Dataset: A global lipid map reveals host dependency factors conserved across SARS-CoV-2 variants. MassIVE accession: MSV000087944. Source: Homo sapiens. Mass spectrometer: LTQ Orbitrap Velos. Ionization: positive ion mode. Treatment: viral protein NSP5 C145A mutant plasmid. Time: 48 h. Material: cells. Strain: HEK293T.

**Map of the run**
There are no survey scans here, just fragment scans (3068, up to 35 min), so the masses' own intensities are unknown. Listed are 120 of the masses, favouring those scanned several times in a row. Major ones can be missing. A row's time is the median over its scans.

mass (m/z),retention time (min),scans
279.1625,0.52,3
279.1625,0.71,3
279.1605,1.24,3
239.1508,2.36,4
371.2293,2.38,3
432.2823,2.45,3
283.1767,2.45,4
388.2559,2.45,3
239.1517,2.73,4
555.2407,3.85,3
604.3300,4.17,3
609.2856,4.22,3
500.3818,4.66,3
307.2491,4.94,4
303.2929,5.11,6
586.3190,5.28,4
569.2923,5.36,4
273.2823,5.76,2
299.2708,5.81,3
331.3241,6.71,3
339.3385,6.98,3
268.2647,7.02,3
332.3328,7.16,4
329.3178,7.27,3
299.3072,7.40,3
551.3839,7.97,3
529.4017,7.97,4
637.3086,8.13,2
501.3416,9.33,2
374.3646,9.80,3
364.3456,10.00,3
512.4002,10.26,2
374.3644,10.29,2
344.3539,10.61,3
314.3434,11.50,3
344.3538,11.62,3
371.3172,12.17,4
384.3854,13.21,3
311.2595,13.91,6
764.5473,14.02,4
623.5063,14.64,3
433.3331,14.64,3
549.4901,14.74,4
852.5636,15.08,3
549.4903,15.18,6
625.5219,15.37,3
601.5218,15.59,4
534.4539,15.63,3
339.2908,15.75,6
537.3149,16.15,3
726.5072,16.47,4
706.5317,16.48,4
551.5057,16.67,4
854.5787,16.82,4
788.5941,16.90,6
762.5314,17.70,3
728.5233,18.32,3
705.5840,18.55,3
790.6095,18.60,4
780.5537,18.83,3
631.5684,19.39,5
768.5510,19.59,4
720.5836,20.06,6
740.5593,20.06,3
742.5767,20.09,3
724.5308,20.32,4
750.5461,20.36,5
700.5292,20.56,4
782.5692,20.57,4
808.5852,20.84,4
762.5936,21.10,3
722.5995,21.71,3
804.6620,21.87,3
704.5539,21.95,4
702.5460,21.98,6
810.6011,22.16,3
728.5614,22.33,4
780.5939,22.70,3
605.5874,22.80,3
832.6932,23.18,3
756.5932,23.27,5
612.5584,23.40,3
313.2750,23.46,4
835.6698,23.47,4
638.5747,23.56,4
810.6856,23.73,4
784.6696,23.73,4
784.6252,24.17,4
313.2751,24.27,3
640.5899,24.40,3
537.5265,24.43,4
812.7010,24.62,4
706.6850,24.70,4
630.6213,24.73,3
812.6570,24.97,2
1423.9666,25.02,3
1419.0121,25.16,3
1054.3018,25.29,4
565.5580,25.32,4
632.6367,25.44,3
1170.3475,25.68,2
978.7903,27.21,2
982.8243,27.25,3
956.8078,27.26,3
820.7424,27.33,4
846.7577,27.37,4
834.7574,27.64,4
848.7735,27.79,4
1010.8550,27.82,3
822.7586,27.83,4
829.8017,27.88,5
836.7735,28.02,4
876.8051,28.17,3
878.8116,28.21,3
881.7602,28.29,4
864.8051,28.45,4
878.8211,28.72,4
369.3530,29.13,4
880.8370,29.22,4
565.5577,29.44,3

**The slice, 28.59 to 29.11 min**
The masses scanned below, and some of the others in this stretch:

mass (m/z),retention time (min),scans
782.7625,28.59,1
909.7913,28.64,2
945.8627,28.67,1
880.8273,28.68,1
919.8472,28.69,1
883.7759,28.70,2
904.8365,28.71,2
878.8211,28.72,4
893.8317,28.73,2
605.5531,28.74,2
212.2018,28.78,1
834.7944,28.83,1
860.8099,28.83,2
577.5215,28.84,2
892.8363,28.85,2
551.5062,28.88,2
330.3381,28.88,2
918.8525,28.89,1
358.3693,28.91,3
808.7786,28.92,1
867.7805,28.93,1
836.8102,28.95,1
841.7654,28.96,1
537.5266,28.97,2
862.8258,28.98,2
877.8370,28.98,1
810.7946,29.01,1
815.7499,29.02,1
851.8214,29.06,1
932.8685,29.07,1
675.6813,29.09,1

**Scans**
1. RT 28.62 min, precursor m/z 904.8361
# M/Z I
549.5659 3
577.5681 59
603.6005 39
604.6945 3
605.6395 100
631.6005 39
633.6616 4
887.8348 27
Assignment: Tentative composition C57H110NO6+.

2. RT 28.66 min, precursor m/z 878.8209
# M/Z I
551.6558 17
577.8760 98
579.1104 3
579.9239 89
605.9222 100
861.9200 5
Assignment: Tentative composition C55H108NO6+. Much of the strong signal is not assigned to this ion.

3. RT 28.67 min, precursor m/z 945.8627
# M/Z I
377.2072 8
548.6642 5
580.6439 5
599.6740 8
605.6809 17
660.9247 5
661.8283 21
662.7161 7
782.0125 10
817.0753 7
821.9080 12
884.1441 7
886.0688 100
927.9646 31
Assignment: Tentative composition C59H113N2O6+. This ion alone may not settle the call.

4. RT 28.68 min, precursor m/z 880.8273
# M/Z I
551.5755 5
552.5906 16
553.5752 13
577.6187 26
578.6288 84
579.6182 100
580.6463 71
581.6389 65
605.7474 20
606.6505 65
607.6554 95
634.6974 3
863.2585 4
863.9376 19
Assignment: Tentative composition C55H108NO6+. What was isolated is the M+2 isotope of that ion.

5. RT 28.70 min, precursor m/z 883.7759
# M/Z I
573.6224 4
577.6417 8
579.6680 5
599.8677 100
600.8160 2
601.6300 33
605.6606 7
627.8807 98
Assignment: Ion formula C55H104NaO6+; adduct and structure open. A better scan would help confirm this. Much of the strong signal is not assigned to this ion.

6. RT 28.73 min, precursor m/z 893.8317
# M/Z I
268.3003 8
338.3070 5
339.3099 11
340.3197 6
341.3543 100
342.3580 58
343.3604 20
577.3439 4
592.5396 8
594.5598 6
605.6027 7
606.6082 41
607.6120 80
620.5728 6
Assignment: Tentative composition C55H109N2O6+. This ion alone may not settle the call.

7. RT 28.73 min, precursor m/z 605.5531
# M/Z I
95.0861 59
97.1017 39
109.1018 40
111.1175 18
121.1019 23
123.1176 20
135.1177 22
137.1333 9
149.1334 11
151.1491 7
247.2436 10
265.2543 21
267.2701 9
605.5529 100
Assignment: Ion formula C39H73O4+; adduct and structure open.
Peak formulas, by exact mass: 95.0861: C7H11+; 97.1017: C7H13+; 109.1018: C8H13+; 111.1175: C8H15+; 121.1019: C9H13+; 123.1176: C9H15+; 135.1177: C10H15+; 137.1333: C10H17+; 149.1334: C11H17+; 151.1491: C11H19+; 247.2436: C18H31+; 265.2543: C18H33O+; 267.2701: C18H35O+; 605.5529: precursor

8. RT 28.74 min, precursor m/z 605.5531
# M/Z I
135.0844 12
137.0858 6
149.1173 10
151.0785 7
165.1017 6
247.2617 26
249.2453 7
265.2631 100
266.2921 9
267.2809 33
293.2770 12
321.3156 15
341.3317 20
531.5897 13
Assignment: Ion formula C39H73O4+; adduct and structure open. A better scan would help confirm this. Much of the strong signal is not assigned to this ion.

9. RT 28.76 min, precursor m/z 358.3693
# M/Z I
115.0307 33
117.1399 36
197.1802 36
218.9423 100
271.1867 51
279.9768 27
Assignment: Tentative composition C22H48NO2+. Much of the strong signal is not assigned to this ion.

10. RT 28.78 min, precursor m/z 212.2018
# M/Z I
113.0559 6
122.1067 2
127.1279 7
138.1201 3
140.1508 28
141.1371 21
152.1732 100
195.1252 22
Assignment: Tentative composition C13H26NO+. Much of the strong signal is not assigned to this ion.

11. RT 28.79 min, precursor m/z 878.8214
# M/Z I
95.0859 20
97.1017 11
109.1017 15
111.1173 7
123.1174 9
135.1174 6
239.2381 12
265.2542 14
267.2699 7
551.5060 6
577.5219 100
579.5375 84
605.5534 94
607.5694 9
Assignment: [M+NH4]+ of TG 52:1, C55H104O6 (rule-based lipid annotation). Sum composition; the individual chains are not resolved.
Peak formulas, by exact mass: 95.0859: C7H11+; 97.1017: C7H13+; 109.1017: C8H13+; 111.1173: C8H15+; 123.1174: C9H15+; 135.1174: C10H15+; 239.2381: C16H31O+; 265.2542: C18H33O+; 267.2699: C18H35O+; 551.5060: C35H67O4+; 577.5219: C37H69O4+; 579.5375: C37H71O4+; 605.5534: C39H73O4+; 607.5694: C39H75O4+

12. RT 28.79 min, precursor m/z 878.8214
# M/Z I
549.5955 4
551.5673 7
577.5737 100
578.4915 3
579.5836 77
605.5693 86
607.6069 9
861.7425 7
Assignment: Tentative composition C55H108NO6+.

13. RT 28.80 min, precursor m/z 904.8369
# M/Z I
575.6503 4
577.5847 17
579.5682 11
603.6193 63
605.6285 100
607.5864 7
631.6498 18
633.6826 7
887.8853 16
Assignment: Tentative composition C57H110NO6+.

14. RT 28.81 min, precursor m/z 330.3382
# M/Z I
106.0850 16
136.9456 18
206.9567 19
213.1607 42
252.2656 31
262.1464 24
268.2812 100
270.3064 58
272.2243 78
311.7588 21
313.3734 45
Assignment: Tentative composition C20H44NO2+. Much of the strong signal is not assigned to this ion.

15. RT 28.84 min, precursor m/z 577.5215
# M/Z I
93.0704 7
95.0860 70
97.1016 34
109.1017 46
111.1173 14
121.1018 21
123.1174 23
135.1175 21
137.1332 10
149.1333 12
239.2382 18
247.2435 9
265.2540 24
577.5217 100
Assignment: Ion formula C37H69O4+; adduct and structure open.
Peak formulas, by exact mass: 93.0704: C7H9+; 95.0860: C7H11+; 97.1016: C7H13+; 109.1017: C8H13+; 111.1173: C8H15+; 121.1018: C9H13+; 123.1174: C9H15+; 135.1175: C10H15+; 137.1332: C10H17+; 149.1333: C11H17+; 239.2382: C16H31O+; 247.2435: C18H31+; 265.2540: C18H33O+; 577.5217: precursor

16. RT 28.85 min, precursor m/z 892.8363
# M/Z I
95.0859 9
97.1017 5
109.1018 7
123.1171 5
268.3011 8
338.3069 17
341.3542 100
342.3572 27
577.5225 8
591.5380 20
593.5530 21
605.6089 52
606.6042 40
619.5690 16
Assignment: Level 3: TG 53:1 | C56H106O6 | [M+NH4]+. Only the total of carbons and double bonds is known.
Peak formulas, by exact mass: 95.0859: C7H11+; 97.1017: C7H13+; 109.1018: C8H13+; 123.1171: C9H15+; 268.3011: C18H38N+; 338.3069: C21H40NO2+; 577.5225: C37H69O4+; 591.5380: C38H71O4+; 593.5530: C38H73O4+; 619.5690: C40H75O4+

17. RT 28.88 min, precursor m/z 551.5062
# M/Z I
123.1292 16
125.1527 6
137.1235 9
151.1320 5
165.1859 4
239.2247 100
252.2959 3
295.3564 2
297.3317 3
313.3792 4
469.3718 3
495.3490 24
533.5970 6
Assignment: Ion formula C35H67O4+; adduct and structure open. A better scan would help confirm this.

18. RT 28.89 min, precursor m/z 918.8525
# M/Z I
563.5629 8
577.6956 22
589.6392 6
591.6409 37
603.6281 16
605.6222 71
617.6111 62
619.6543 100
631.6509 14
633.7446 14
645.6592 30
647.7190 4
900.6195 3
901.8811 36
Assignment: Tentative composition C58H112NO6+.

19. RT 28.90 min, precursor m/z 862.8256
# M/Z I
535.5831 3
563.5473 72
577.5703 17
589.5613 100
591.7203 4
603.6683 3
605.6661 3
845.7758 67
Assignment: Ion formula C55H108NO5+; adduct and structure open.

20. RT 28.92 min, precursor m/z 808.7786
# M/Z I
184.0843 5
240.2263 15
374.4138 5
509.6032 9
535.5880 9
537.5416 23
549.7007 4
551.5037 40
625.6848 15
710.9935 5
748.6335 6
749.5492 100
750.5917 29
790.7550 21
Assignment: Tentative composition C51H102NO5+. Much of the strong signal is not assigned to this ion.

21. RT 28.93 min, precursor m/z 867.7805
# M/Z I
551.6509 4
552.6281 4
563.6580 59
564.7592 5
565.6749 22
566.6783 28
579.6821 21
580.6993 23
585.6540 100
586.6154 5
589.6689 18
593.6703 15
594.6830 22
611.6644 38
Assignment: Tentative composition C55H104NaO5+. This ion alone may not settle the call.

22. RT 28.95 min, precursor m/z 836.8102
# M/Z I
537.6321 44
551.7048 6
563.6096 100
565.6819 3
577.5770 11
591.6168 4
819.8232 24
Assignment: Ion formula C53H106NO5+; adduct and structure open. A better scan would help confirm this.

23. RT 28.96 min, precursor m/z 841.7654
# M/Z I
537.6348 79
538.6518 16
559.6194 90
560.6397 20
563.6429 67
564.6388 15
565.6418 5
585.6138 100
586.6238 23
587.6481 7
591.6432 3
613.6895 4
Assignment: Tentative composition C53H102NaO5+. This ion alone may not settle the call.

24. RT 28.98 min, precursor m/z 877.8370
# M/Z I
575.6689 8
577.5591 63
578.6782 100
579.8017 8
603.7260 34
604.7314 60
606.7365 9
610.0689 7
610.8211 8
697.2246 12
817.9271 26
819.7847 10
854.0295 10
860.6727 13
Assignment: Tentative composition C55H109N2O5+. A better scan would help confirm this.

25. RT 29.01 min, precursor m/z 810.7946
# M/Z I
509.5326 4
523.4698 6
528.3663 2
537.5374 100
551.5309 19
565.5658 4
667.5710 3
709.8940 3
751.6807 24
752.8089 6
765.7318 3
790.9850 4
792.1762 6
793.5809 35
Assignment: Tentative composition C51H104NO5+.

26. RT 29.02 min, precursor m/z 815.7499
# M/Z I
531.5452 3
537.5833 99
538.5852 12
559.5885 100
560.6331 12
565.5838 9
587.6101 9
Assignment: Tentative composition C51H100NaO5+. This ion alone may not settle the call.

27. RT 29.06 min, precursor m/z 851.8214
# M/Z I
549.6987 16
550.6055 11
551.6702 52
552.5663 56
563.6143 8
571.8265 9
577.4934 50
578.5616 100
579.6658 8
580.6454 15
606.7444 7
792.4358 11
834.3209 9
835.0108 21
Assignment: Tentative composition C53H107N2O5+. A better scan would help confirm this.

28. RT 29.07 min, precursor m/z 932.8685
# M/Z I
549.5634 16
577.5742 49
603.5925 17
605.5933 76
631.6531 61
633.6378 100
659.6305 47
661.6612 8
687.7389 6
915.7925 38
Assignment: Tentative composition C59H114NO6+.

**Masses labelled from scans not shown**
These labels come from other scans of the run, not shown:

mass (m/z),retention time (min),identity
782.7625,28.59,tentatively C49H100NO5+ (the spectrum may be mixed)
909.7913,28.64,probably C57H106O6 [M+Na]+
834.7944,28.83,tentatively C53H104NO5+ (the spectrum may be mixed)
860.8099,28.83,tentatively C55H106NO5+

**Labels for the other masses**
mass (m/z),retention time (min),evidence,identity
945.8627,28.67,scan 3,tentatively C59H113N2O6+
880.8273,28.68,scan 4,perhaps an isotope peak of C55H108NO6+
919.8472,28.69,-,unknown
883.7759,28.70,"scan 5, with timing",probably [M+Na]+ of the molecule that gives 878.8211 (TG 52:1)
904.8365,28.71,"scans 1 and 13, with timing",probably [M+NH4]+ of the molecule that gives 909.7913 (C57H106O6)
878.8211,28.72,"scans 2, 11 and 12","TG 52:1, C55H104O6 [M+NH4]+"
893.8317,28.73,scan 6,tentatively C55H109N2O6+
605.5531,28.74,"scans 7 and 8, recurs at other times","C39H73O4+ (perhaps background, or a peak's tail)"
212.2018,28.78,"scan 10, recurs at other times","tentatively C13H26NO+ (the spectrum may be mixed) (perhaps background, or a peak's tail)"
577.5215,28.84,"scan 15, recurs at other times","C37H69O4+ (perhaps background, or a peak's tail)"
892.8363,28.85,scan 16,"TG 53:1, C56H106O6 [M+NH4]+"
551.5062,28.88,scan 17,probably C35H67O4+
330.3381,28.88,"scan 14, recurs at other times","tentatively C20H44NO2+ (the spectrum may be mixed) (perhaps background, or a peak's tail)"
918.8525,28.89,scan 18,tentatively C58H112NO6+
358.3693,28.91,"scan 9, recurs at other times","tentatively C22H48NO2+ (the spectrum may be mixed) (perhaps background, or a peak's tail)"
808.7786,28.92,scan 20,tentatively C51H102NO5+ (the spectrum may be mixed)
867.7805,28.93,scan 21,tentatively C55H104NaO5+
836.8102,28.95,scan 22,probably C53H106NO5+
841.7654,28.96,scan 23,tentatively C53H102NaO5+
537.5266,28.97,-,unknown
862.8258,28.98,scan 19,probably C55H108NO5+
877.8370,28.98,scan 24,tentatively C55H109N2O5+
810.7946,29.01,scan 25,tentatively C51H104NO5+
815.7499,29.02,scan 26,tentatively C51H100NaO5+
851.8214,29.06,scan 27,tentatively C53H107N2O5+
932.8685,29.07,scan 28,tentatively C59H114NO6+
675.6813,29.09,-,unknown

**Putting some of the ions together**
- At 28.64 min, 2 masses probably come from one molecule, C57H106O6: 909.7913 [M+Na]+ and 904.8365 [M+NH4]+.
- At 28.72 min, 2 masses probably come from one molecule, TG 52:1 (C55H104O6): 878.8211 [M+NH4]+ and 883.7759 [M+Na]+.